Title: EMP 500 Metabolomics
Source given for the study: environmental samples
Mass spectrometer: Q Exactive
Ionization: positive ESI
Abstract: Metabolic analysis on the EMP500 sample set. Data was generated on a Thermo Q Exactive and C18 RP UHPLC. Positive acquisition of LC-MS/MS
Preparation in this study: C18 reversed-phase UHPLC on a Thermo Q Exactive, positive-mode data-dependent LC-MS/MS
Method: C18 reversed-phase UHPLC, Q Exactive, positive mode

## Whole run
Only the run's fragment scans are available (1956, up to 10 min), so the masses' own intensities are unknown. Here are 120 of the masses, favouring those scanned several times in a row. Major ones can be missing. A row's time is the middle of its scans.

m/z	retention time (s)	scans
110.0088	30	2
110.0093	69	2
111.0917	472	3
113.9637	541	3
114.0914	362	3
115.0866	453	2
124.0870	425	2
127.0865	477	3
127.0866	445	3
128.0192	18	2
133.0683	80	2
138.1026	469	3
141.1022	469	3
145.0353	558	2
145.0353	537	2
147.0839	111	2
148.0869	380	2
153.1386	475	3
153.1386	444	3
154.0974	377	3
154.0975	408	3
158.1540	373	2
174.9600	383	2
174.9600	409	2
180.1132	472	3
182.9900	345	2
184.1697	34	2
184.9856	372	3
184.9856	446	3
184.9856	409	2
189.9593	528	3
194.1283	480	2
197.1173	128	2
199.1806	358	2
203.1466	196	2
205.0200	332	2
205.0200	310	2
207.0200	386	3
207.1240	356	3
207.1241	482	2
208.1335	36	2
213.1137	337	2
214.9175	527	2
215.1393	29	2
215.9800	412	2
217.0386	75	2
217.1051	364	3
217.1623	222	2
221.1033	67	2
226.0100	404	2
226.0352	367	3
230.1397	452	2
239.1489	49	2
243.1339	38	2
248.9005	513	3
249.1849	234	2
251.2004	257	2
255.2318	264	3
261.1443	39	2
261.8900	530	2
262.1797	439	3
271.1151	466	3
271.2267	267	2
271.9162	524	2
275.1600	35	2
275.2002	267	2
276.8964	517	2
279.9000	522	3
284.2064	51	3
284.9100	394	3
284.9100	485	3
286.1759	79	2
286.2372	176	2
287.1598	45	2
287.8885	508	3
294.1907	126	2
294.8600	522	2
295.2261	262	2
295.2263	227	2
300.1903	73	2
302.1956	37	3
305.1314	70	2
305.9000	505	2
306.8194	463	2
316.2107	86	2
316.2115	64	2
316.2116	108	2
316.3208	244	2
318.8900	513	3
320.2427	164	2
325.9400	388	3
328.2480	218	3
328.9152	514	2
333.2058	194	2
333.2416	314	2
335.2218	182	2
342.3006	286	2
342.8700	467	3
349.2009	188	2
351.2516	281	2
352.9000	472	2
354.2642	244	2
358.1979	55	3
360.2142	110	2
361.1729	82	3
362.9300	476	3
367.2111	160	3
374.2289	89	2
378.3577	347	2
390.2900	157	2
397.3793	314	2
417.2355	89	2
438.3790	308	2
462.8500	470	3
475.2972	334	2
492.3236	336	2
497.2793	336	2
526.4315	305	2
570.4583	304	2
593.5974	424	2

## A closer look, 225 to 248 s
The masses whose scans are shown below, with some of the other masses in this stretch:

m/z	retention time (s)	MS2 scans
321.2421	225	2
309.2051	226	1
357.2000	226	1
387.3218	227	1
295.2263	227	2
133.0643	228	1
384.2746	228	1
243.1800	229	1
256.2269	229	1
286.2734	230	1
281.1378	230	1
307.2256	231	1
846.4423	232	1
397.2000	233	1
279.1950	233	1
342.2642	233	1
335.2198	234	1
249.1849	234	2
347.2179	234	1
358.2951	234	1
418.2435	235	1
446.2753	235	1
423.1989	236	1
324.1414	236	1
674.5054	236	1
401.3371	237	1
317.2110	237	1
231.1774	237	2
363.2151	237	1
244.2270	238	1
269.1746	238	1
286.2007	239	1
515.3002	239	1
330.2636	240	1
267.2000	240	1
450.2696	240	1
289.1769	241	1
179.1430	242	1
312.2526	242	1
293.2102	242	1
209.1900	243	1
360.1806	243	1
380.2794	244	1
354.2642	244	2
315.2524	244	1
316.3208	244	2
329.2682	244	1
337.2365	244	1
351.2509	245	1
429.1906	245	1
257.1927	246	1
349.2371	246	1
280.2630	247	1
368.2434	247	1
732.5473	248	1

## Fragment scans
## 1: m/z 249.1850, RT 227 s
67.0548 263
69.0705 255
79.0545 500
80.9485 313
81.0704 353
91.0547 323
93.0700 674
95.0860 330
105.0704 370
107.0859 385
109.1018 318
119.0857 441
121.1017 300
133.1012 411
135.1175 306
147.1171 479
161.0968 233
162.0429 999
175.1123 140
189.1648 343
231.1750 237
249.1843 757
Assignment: Ion formula C16H25O2+; adduct and structure open.
Annotated peaks:
- m/z 67.0548 C5H7+
- m/z 69.0705 C5H9+
- m/z 79.0545 C6H7+
- m/z 81.0704 C6H9+
- m/z 91.0547 C7H7+
- m/z 93.0700 C7H9+
- m/z 95.0860 C7H11+
- m/z 105.0704 C8H9+
- m/z 107.0859 C8H11+
- m/z 109.1018 C8H13+
- m/z 119.0857 C9H11+
- m/z 121.1017 C9H13+
- m/z 133.1012 C10H13+
- m/z 135.1175 C10H15+
- m/z 147.1171 C11H15+
- m/z 161.0968 C11H13O+ (C5H12O lost)
- m/z 175.1123 C12H15O+ (C4H10O lost)
- m/z 189.1648 C14H21+ (C2H4O2 lost)
- m/z 231.1750 C16H23O+ (H2O lost)
- m/z 249.1843 C16H25O2+ precursor

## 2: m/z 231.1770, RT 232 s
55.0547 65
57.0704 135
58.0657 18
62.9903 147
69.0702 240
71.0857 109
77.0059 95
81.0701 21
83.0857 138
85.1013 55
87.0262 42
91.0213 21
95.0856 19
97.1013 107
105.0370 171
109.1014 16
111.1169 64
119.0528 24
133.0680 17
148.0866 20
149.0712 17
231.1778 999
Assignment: C13H27OS+; most likely C13H26OS as [M+H]+. No structure assigned.
Candidates for C13H26OS [M+H]+, with the chance of each:
- 1-sulfinyltridecane, CCCCCCCCCCCCC=S=O (0.11)
- none of these (0.89)
Annotated peaks:
- m/z 55.0547 C4H7+
- m/z 57.0704 C4H9+
- m/z 62.9903 CH3OS+
- m/z 69.0702 C5H9+
- m/z 71.0857 C5H11+
- m/z 77.0059 C2H5OS+
- m/z 81.0701 C6H9+
- m/z 83.0857 C6H11+
- m/z 85.1013 C6H13+
- m/z 87.0262 C4H7S+
- m/z 91.0213 C3H7OS+
- m/z 95.0856 C7H11+
- m/z 97.1013 C7H13+
- m/z 105.0370 C4H9OS+
- m/z 109.1014 C8H13+
- m/z 111.1169 C8H15+
- m/z 119.0528 C5H11OS+
- m/z 133.0680 C6H13OS+ (C7H14 lost)
- m/z 231.1778 C13H27OS+ precursor

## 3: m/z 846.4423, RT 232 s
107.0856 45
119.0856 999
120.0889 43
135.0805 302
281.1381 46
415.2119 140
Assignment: Tentative composition C48H64NO12+. Another ion of the same compound would help confirm this.
Annotated peaks:
- m/z 107.0856 C8H11+
- m/z 119.0856 C9H11+
- m/z 135.0805 C9H11O+
- m/z 281.1381 C15H21O5+
- m/z 415.2119 C24H31O6+

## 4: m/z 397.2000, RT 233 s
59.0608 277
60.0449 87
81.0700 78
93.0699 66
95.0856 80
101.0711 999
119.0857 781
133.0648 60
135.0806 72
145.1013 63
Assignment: Ion formula C24H29O5+; adduct and structure open. A better scan would help confirm this. Much of the strong signal is not assigned to this ion.

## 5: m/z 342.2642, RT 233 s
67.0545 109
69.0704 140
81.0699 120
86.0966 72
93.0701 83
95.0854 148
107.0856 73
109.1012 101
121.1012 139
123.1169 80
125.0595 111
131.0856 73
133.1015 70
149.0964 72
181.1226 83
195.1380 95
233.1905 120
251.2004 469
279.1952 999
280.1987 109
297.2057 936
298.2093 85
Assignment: C19H36NO4+; most likely C19H32O4 as [M+NH4]+. No structure assigned.
Annotated peaks:
- m/z 67.0545 C5H7+
- m/z 69.0704 C5H9+
- m/z 81.0699 C6H9+
- m/z 93.0701 C7H9+
- m/z 95.0854 C7H11+
- m/z 107.0856 C8H11+
- m/z 109.1012 C8H13+
- m/z 121.1012 C9H13+
- m/z 123.1169 C9H15+
- m/z 125.0595 C7H9O2+
- m/z 131.0856 C10H11+
- m/z 133.1015 C10H13+
- m/z 149.0964 C10H13O+
- m/z 181.1226 C11H17O2+
- m/z 195.1380 C12H19O2+
- m/z 233.1905 C16H25O+
- m/z 251.2004 C16H27O2+ (C3H9NO2 lost)
- m/z 279.1952 C17H27O3+
- m/z 297.2057 C17H29O4+ (C2H7N lost)

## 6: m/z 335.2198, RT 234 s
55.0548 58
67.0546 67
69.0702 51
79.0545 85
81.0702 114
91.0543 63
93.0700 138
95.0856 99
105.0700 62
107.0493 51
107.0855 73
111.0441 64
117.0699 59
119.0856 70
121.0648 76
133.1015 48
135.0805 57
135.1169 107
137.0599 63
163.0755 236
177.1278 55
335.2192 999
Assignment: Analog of 5-(1,2,4a,5-tetramethyl-7-oxo-3,4,8,8a-tetrahydro-2H-naphthalen-1-yl)-3-methylpentanoic acid (CC1=CC(=O)CC2C1(C)CCC(C)C2(C)CCC(C)CC(=O)O); mass difference +13.9793, +O -H2. So [M+H]+ of C20H30O4. The link is tentative.
Annotated peaks:
- m/z 55.0548 C4H7+
- m/z 67.0546 C5H7+
- m/z 69.0702 C5H9+
- m/z 79.0545 C6H7+
- m/z 81.0702 C6H9+
- m/z 91.0543 C7H7+
- m/z 93.0700 C7H9+
- m/z 95.0856 C7H11+
- m/z 105.0700 C8H9+
- m/z 107.0493 C7H7O+
- m/z 107.0855 C8H11+
- m/z 111.0441 C6H7O2+
- m/z 117.0699 C9H9+
- m/z 119.0856 C9H11+
- m/z 121.0648 C8H9O+
- m/z 133.1015 C10H13+
- m/z 135.0805 C9H11O+
- m/z 135.1169 C10H15+
- m/z 137.0599 C8H9O2+
- m/z 163.0755 C10H11O2+
- m/z 177.1278 C12H17O+
- m/z 335.2192 C20H31O4+ precursor

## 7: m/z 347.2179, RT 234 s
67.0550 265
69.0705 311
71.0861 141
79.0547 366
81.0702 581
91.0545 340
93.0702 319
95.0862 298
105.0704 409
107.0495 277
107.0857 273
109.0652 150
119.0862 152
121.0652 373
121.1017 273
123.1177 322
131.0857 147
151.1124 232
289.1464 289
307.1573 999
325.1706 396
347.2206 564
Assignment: Comes out with scan 5, and the two masses fit one molecule, C19H32O4, as [M+NH4]+ there and [M+Na]+ here. So this ion is probably C19H32NaO4+.
Annotated peaks:
- m/z 67.0550 C5H7+
- m/z 69.0705 C5H9+
- m/z 71.0861 C5H11+
- m/z 79.0547 C6H7+
- m/z 81.0702 C6H9+
- m/z 91.0545 C7H7+
- m/z 93.0702 C7H9+
- m/z 95.0862 C7H11+
- m/z 105.0704 C8H9+
- m/z 107.0495 C7H7O+
- m/z 107.0857 C8H11+
- m/z 109.0652 C7H9O+
- m/z 119.0862 C9H11+
- m/z 121.0652 C8H9O+
- m/z 121.1017 C9H13+
- m/z 123.1177 C9H15+
- m/z 131.0857 C10H11+
- m/z 151.1124 C10H15O+
- m/z 347.2206 C19H32NaO4+ precursor

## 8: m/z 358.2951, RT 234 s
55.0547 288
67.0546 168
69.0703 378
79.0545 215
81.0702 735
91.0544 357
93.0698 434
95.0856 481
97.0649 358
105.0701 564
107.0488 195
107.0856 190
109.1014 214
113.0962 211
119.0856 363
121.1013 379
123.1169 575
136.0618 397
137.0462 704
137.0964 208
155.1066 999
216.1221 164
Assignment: Tentative composition C20H40NO4+.
Annotated peaks:
- m/z 55.0547 C4H7+
- m/z 67.0546 C5H7+
- m/z 69.0703 C5H9+
- m/z 79.0545 C6H7+
- m/z 81.0702 C6H9+
- m/z 91.0544 C7H7+
- m/z 93.0698 C7H9+
- m/z 95.0856 C7H11+
- m/z 97.0649 C6H9O+
- m/z 105.0701 C8H9+
- m/z 107.0488 C7H7O+
- m/z 107.0856 C8H11+
- m/z 109.1014 C8H13+
- m/z 113.0962 C7H13O+
- m/z 119.0856 C9H11+
- m/z 121.1013 C9H13+
- m/z 123.1169 C9H15+
- m/z 137.0964 C9H13O+
- m/z 155.1066 C9H15O2+
- m/z 216.1221 C10H18NO4+

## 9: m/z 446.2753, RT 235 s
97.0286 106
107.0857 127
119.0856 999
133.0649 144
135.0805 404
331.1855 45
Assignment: Formula candidates: C22H40NO8+ 0.56. Top candidate: [M+NH4]+ of C22H36O8. Assuming C22H40NO8+: peaks explained: 135.0805 C9H11O+, 133.0649 C9H9O+, 119.0856 C9H11+, 107.0857 C8H11+, 97.0286 C5H5O2+.

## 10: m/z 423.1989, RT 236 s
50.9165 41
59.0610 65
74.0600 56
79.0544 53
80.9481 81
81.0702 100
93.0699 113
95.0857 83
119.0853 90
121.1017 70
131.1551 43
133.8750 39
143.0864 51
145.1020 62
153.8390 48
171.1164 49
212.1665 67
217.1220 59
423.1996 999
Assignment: [M+Na]+ of C20H32O8; a weak lead is (AA-BD)2 cylic, O=C1CCCCC(=O)OCCCCOC(=O)CCCCC(=O)OCCCCO1 or something close to it. Another ion of the same compound would help confirm this.
Annotated peaks:
- m/z 79.0544 C6H7+
- m/z 81.0702 C6H9+
- m/z 93.0699 C7H9+
- m/z 95.0857 C7H11+
- m/z 119.0853 C9H11+
- m/z 121.1017 C9H13+
- m/z 143.0864 C11H11+
- m/z 145.1020 C11H13+
- m/z 171.1164 C13H15+
- m/z 217.1220 C14H17O2+
- m/z 423.1996 C20H32NaO8+ precursor

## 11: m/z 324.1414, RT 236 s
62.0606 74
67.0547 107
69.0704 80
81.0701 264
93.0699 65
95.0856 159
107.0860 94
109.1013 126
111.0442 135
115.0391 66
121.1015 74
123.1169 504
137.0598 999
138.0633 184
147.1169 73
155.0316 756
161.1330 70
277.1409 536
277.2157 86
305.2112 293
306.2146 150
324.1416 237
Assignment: C14H23NNaO6+; most likely C14H23NO6 as [M+Na]+. No structure assigned. A better scan would help confirm this.
Annotated peaks:
- m/z 62.0606 C2H8NO+
- m/z 67.0547 C5H7+
- m/z 69.0704 C5H9+
- m/z 81.0701 C6H9+
- m/z 93.0699 C7H9+
- m/z 95.0856 C7H11+
- m/z 107.0860 C8H11+
- m/z 109.1013 C8H13+
- m/z 111.0442 C6H7O2+
- m/z 115.0391 C5H7O3+
- m/z 121.1015 C9H13+
- m/z 123.1169 C9H15+
- m/z 137.0598 C8H9O2+
- m/z 147.1169 C11H15+
- m/z 155.0316 C5H8NaO4+
- m/z 161.1330 C12H17+
- m/z 324.1416 C14H23NNaO6+ precursor

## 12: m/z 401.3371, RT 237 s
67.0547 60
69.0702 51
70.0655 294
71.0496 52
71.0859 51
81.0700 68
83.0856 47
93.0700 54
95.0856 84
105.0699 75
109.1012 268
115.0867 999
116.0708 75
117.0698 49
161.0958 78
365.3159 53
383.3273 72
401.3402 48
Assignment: Level 3: related to FA 17:1 amide of ornithine, with +H2O (+18.0106 Da). That gives C22H45N2O4+. The scaffold is a hypothesis.
Annotated peaks:
- m/z 67.0547 C5H7+
- m/z 69.0702 C5H9+
- m/z 70.0655 C4H8N+
- m/z 71.0496 C4H7O+
- m/z 71.0859 C5H11+
- m/z 81.0700 C6H9+
- m/z 83.0856 C6H11+
- m/z 93.0700 C7H9+
- m/z 95.0856 C7H11+
- m/z 109.1012 C8H13+
- m/z 115.0867 C5H11N2O+
- m/z 116.0708 C5H10NO2+
- m/z 365.3159 C22H41N2O2+ (2 H2O lost)
- m/z 383.3273 C22H43N2O3+ (H2O lost)
- m/z 401.3402 C22H45N2O4+ precursor

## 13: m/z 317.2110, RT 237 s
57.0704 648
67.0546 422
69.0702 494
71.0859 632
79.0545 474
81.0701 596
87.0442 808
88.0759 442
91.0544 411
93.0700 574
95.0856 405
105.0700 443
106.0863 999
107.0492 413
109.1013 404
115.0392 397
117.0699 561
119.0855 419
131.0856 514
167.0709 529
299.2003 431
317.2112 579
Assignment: Ion formula C20H29O3+; adduct and structure open.
Annotated peaks:
- m/z 57.0704 C4H9+
- m/z 67.0546 C5H7+
- m/z 69.0702 C5H9+
- m/z 71.0859 C5H11+
- m/z 79.0545 C6H7+
- m/z 81.0701 C6H9+
- m/z 87.0442 C4H7O2+
- m/z 91.0544 C7H7+
- m/z 93.0700 C7H9+
- m/z 95.0856 C7H11+
- m/z 105.0700 C8H9+
- m/z 107.0492 C7H7O+
- m/z 109.1013 C8H13+
- m/z 115.0392 C5H7O3+
- m/z 117.0699 C9H9+
- m/z 119.0855 C9H11+
- m/z 131.0856 C10H11+
- m/z 167.0709 C9H11O3+
- m/z 299.2003 C20H27O2+ (H2O lost)
- m/z 317.2112 C20H29O3+ precursor

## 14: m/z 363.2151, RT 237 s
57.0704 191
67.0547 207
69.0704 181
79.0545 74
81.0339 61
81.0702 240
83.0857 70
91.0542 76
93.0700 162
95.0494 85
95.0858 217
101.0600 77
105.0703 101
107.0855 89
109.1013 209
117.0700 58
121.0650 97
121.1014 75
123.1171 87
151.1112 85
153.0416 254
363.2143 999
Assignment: Tentative composition C21H31O5+. A better scan would help confirm this.
Annotated peaks:
- m/z 57.0704 C4H9+
- m/z 67.0547 C5H7+
- m/z 69.0704 C5H9+
- m/z 79.0545 C6H7+
- m/z 81.0339 C5H5O+
- m/z 81.0702 C6H9+
- m/z 83.0857 C6H11+
- m/z 91.0542 C7H7+
- m/z 93.0700 C7H9+
- m/z 95.0494 C6H7O+
- m/z 95.0858 C7H11+
- m/z 101.0600 C5H9O2+
- m/z 105.0703 C8H9+
- m/z 107.0855 C8H11+
- m/z 109.1013 C8H13+
- m/z 117.0700 C9H9+
- m/z 121.0650 C8H9O+
- m/z 121.1014 C9H13+
- m/z 123.1171 C9H15+
- m/z 151.1112 C10H15O+
- m/z 363.2143 C21H31O5+ precursor

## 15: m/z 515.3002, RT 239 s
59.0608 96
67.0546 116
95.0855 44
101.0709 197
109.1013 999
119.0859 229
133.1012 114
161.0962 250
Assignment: Ion formula C30H43O7+; adduct and structure open.
Candidates for C30H42O7 [M+H]+, with the chance of each:
- Cucurbitacin I, CC(C)(O)C=CC(=O)C(C)(O)C1C(O)CC2(C)C3CC=C4C(C=C(O)C(=O)C4(C)C)C3(C)C(=O)CC12C (0.17)
- Maltepolide A, COC1CC2OC1C=C(C)C(O)CC=CC=C(C)C(=O)C(C)C=C(C)C(=O)OC(C=CC1OC1C)C2C (0.06)
- Laulimalide, C=C1CC(C)CC2CC=CC(CC=CC(=O)OC(C(O)C=CC3CC(C)=CCO3)CC3OC3C(O)C1)O2 (0.03)
- none of these (0.74)
Annotated peaks:
- m/z 67.0546 C5H7+
- m/z 95.0855 C7H11+
- m/z 109.1013 C8H13+
- m/z 119.0859 C9H11+
- m/z 133.1012 C10H13+
- m/z 161.0962 C11H13O+

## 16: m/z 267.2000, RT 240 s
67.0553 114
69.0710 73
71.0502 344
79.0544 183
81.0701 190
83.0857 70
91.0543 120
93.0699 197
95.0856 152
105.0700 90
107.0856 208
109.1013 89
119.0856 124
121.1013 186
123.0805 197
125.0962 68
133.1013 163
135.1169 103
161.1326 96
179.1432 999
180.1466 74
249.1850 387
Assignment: Fragments with one fitting formula: 67.0553 C5H7+.

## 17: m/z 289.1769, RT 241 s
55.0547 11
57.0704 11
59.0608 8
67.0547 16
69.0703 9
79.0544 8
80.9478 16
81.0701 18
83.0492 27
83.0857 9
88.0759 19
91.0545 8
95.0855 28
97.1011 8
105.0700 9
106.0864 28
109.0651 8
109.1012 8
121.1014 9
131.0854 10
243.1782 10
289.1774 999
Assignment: Formula candidates: C13H25N2O5+ 0.09. Fragments with one fitting formula: 121.1014 C9H13+, 109.1012 C8H13+, 106.0864 C4H12NO2+, 105.0700 C8H9+, 97.1011 C7H13+, 95.0855 C7H11+, 91.0545 C7H7+, 88.0759 C4H10NO+, 83.0857 C6H11+, 81.0701 C6H9+, 79.0544 C6H7+, 69.0703 C5H9+, 67.0547 C5H7+, 59.0608 C2H7N2+, 57.0704 C4H9+, 55.0547 C4H7+.

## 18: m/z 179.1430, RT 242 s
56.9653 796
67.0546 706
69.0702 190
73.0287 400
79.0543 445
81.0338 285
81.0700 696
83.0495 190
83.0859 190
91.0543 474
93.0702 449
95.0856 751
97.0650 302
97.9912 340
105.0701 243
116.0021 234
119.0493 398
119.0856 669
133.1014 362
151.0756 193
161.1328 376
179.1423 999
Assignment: Ion formula C12H19O+; adduct and structure open.
Annotated peaks:
- m/z 67.0546 C5H7+
- m/z 69.0702 C5H9+
- m/z 79.0543 C6H7+
- m/z 81.0338 C5H5O+ (C7H14 lost)
- m/z 81.0700 C6H9+ (C6H10O lost)
- m/z 83.0495 C5H7O+ (C7H12 lost)
- m/z 83.0859 C6H11+ (C6H8O lost)
- m/z 91.0543 C7H7+ (C5H12O lost)
- m/z 93.0702 C7H9+ (C5H10O lost)
- m/z 95.0856 C7H11+ (C5H8O lost)
- m/z 97.0650 C6H9O+ (C6H10 lost)
- m/z 105.0701 C8H9+ (C4H10O lost)
- m/z 119.0856 C9H11+ (C3H8O lost)
- m/z 133.1014 C10H13+ (C2H6O lost)
- m/z 161.1328 C12H17+ (H2O lost)
- m/z 179.1423 C12H19O+ precursor

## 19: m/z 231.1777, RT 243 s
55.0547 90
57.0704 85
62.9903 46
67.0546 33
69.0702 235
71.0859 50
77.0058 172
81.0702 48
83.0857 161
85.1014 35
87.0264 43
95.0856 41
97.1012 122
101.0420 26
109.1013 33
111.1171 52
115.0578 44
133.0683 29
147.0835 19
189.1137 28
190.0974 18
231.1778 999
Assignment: C13H27OS+; most likely C13H26OS as [M+H]+. No structure assigned.
Candidates for C13H26OS [M+H]+, with the chance of each:
- 1-sulfinyltridecane, CCCCCCCCCCCCC=S=O (0.11)
- none of these (0.89)
Annotated peaks:
- m/z 55.0547 C4H7+
- m/z 57.0704 C4H9+
- m/z 62.9903 CH3OS+
- m/z 67.0546 C5H7+
- m/z 69.0702 C5H9+
- m/z 71.0859 C5H11+
- m/z 77.0058 C2H5OS+
- m/z 81.0702 C6H9+
- m/z 83.0857 C6H11+
- m/z 85.1014 C6H13+
- m/z 87.0264 C4H7S+
- m/z 95.0856 C7H11+
- m/z 97.1012 C7H13+
- m/z 101.0420 C5H9S+
- m/z 109.1013 C8H13+
- m/z 111.1171 C8H15+
- m/z 115.0578 C6H11S+
- m/z 133.0683 C6H13OS+ (C7H14 lost)
- m/z 147.0835 C7H15OS+ (C6H12 lost)
- m/z 231.1778 C13H27OS+ precursor

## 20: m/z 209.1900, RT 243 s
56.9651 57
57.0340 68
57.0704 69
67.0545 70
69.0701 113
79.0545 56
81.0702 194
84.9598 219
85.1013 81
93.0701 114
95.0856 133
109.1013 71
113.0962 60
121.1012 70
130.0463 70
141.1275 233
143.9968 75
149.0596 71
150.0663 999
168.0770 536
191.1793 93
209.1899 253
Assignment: C14H25O+; most likely C14H24O as [M+H]+. No structure assigned.

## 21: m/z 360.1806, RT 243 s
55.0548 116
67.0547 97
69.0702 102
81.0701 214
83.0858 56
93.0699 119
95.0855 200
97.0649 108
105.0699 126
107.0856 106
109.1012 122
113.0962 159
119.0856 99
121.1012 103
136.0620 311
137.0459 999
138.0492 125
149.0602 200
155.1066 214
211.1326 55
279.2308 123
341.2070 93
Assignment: Tentative composition C20H26NO5+. A better scan would help confirm this.
Annotated peaks:
- m/z 55.0548 C4H7+
- m/z 67.0547 C5H7+
- m/z 69.0702 C5H9+
- m/z 81.0701 C6H9+
- m/z 83.0858 C6H11+
- m/z 93.0699 C7H9+
- m/z 95.0855 C7H11+
- m/z 97.0649 C6H9O+
- m/z 105.0699 C8H9+
- m/z 107.0856 C8H11+
- m/z 109.1012 C8H13+
- m/z 113.0962 C7H13O+
- m/z 119.0856 C9H11+
- m/z 121.1012 C9H13+
- m/z 149.0602 C9H9O2+
- m/z 155.1066 C9H15O2+
- m/z 211.1326 C12H19O3+

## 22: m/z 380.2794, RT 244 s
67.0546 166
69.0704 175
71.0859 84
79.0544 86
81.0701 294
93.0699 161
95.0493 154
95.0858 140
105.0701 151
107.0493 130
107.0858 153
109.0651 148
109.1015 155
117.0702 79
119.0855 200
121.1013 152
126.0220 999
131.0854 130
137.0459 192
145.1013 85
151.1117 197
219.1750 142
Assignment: C22H38NO4+; most likely C22H34O4 as [M+NH4]+. No structure assigned. A better scan would help confirm this.
Annotated peaks:
- m/z 67.0546 C5H7+
- m/z 69.0704 C5H9+
- m/z 71.0859 C5H11+
- m/z 79.0544 C6H7+
- m/z 81.0701 C6H9+
- m/z 93.0699 C7H9+
- m/z 95.0493 C6H7O+
- m/z 95.0858 C7H11+
- m/z 105.0701 C8H9+
- m/z 107.0493 C7H7O+
- m/z 107.0858 C8H11+
- m/z 109.0651 C7H9O+
- m/z 109.1015 C8H13+
- m/z 117.0702 C9H9+
- m/z 119.0855 C9H11+
- m/z 121.1013 C9H13+
- m/z 131.0854 C10H11+
- m/z 145.1013 C11H13+
- m/z 151.1117 C10H15O+
- m/z 219.1750 C15H23O+

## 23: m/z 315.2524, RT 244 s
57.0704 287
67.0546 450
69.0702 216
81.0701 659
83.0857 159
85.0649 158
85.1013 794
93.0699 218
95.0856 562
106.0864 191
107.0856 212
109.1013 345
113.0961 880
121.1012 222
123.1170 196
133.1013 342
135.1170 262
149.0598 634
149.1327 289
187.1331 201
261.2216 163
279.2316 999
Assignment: C18H35O4+; most likely C18H34O4 as [M+H]+. No structure assigned. Class: Fatty Acyls.
Annotated peaks:
- m/z 57.0704 C4H9+
- m/z 67.0546 C5H7+
- m/z 69.0702 C5H9+
- m/z 81.0701 C6H9+
- m/z 83.0857 C6H11+
- m/z 85.0649 C5H9O+
- m/z 85.1013 C6H13+
- m/z 93.0699 C7H9+
- m/z 95.0856 C7H11+
- m/z 107.0856 C8H11+
- m/z 109.1013 C8H13+
- m/z 113.0961 C7H13O+
- m/z 121.1012 C9H13+
- m/z 123.1170 C9H15+
- m/z 133.1013 C10H13+
- m/z 135.1170 C10H15+
- m/z 149.1327 C11H17+
- m/z 187.1331 C10H19O3+
- m/z 261.2216 C18H29O+ (3 H2O lost)
- m/z 279.2316 C18H31O2+ (2 H2O lost)

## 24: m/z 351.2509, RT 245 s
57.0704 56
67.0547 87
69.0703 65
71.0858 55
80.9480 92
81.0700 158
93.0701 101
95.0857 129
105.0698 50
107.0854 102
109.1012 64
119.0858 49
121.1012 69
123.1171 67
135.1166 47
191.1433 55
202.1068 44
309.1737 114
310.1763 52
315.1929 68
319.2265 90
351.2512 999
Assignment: C19H36NaO4+; most likely C19H36O4 as [M+Na]+. No structure assigned. Class: Glycerolipids. Another ion of the same compound would help confirm this.
Annotated peaks:
- m/z 57.0704 C4H9+
- m/z 67.0547 C5H7+
- m/z 69.0703 C5H9+
- m/z 71.0858 C5H11+
- m/z 81.0700 C6H9+
- m/z 93.0701 C7H9+
- m/z 95.0857 C7H11+
- m/z 105.0698 C8H9+
- m/z 107.0854 C8H11+
- m/z 109.1012 C8H13+
- m/z 119.0858 C9H11+
- m/z 121.1012 C9H13+
- m/z 123.1171 C9H15+
- m/z 135.1166 C10H15+
- m/z 191.1433 C13H19O+
- m/z 319.2265 C18H32NaO3+ (CH4O lost)
- m/z 351.2512 C19H36NaO4+ precursor

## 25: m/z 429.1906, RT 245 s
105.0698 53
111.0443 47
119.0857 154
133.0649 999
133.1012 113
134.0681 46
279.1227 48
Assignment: Tentative composition C24H29O7+.
Annotated peaks:
- m/z 105.0698 C8H9+
- m/z 111.0443 C6H7O2+
- m/z 119.0857 C9H11+
- m/z 133.0649 C9H9O+
- m/z 133.1012 C10H13+
- m/z 279.1227 C15H19O5+

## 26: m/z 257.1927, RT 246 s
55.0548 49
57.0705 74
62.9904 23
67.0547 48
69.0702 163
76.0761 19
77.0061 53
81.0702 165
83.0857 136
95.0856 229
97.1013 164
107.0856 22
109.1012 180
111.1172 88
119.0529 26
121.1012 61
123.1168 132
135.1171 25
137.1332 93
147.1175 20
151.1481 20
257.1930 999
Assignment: Formula candidates: C15H29OS+ 0.71. Assuming C15H29OS+: assigned product ions: 151.1481 C11H19+, 137.1332 C10H17+, 135.1171 C10H15+, 123.1168 C9H15+, 121.1012 C9H13+, 119.0529 C5H11OS+, 111.1172 C8H15+, 109.1012 C8H13+, 107.0856 C8H11+, 97.1013 C7H13+, 95.0856 C7H11+, 83.0857 C6H11+, 81.0702 C6H9+, 77.0061 C2H5OS+, 69.0702 C5H9+, 67.0547 C5H7+, 62.9904 CH3OS+, 57.0705 C4H9+, 55.0548 C4H7+.

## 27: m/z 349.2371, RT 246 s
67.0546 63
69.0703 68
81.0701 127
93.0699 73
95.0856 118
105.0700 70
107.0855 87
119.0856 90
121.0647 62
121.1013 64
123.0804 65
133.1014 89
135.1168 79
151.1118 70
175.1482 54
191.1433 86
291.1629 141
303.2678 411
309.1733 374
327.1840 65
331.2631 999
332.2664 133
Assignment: Tentative composition C19H34NaO4+. Much of the strong signal is not assigned to this ion.

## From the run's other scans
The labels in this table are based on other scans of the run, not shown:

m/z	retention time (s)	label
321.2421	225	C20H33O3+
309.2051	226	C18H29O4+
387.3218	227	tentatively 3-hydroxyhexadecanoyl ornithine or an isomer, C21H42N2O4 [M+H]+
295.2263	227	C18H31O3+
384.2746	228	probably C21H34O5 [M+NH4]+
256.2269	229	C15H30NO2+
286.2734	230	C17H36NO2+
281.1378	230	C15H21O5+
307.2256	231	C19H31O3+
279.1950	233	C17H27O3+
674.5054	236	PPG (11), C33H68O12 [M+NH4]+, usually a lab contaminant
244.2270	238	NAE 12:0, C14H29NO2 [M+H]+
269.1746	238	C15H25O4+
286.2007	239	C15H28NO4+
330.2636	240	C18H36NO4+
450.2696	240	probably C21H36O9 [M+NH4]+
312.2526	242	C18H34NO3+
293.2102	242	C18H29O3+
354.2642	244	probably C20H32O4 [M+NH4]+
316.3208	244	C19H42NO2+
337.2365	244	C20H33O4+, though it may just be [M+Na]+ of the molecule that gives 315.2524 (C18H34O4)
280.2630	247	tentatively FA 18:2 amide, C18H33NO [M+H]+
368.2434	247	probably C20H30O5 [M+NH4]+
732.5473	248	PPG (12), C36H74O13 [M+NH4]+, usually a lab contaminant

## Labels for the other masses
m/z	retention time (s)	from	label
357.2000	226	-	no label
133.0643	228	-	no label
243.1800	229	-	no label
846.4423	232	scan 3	tentatively C48H64NO12+
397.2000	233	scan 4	probably C24H29O5+ (the spectrum may be mixed)
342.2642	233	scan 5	probably C19H32O4 [M+NH4]+
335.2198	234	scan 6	probably C20H30O4 [M+H]+
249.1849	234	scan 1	C16H25O2+
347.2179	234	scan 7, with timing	probably [M+Na]+ of the molecule that gives 342.2642 (C19H32O4)
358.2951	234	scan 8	tentatively C20H40NO4+
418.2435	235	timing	probably [M+NH4]+ of the molecule that gives 423.1989 (tentatively (AA-BD)2 cylic or an isomer), usually a lab contaminant
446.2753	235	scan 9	no label
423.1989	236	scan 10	tentatively (AA-BD)2 cylic or an isomer, C20H32O8 [M+Na]+, usually a lab contaminant
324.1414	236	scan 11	probably C14H23NO6 [M+Na]+
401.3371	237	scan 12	C22H45N2O4+
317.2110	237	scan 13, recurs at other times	C20H29O3+ (perhaps background, or a peak's tail)
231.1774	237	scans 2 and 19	probably C13H26OS [M+H]+
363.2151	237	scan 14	tentatively C21H31O5+
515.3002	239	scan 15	C30H43O7+
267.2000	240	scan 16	no label
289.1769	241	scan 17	no label
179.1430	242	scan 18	C12H19O+
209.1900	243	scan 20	probably C14H24O [M+H]+
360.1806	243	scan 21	tentatively C20H26NO5+
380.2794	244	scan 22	probably C22H34O4 [M+NH4]+
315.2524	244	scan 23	probably C18H34O4 [M+H]+
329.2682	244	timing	probably [M+H]+ of the molecule that gives 351.2509 (C19H36O4)
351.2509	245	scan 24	probably C19H36O4 [M+Na]+
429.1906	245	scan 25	tentatively C24H29O7+
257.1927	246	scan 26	no label
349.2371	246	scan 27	tentatively C19H34NaO4+ (the spectrum may be mixed)

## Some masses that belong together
- At 233 s, 2 masses probably come from one molecule, C19H32O4: 342.2642 [M+NH4]+ and 347.2179 [M+Na]+.
- At 236 s, 2 masses probably come from one molecule, tentatively (AA-BD)2 cylic or an isomer (C20H32O8), usually a lab contaminant: 423.1989 [M+Na]+ and 418.2435 [M+NH4]+.
- At 245 s, 2 masses probably come from one molecule, C19H36O4: 351.2509 [M+Na]+ and 329.2682 [M+H]+.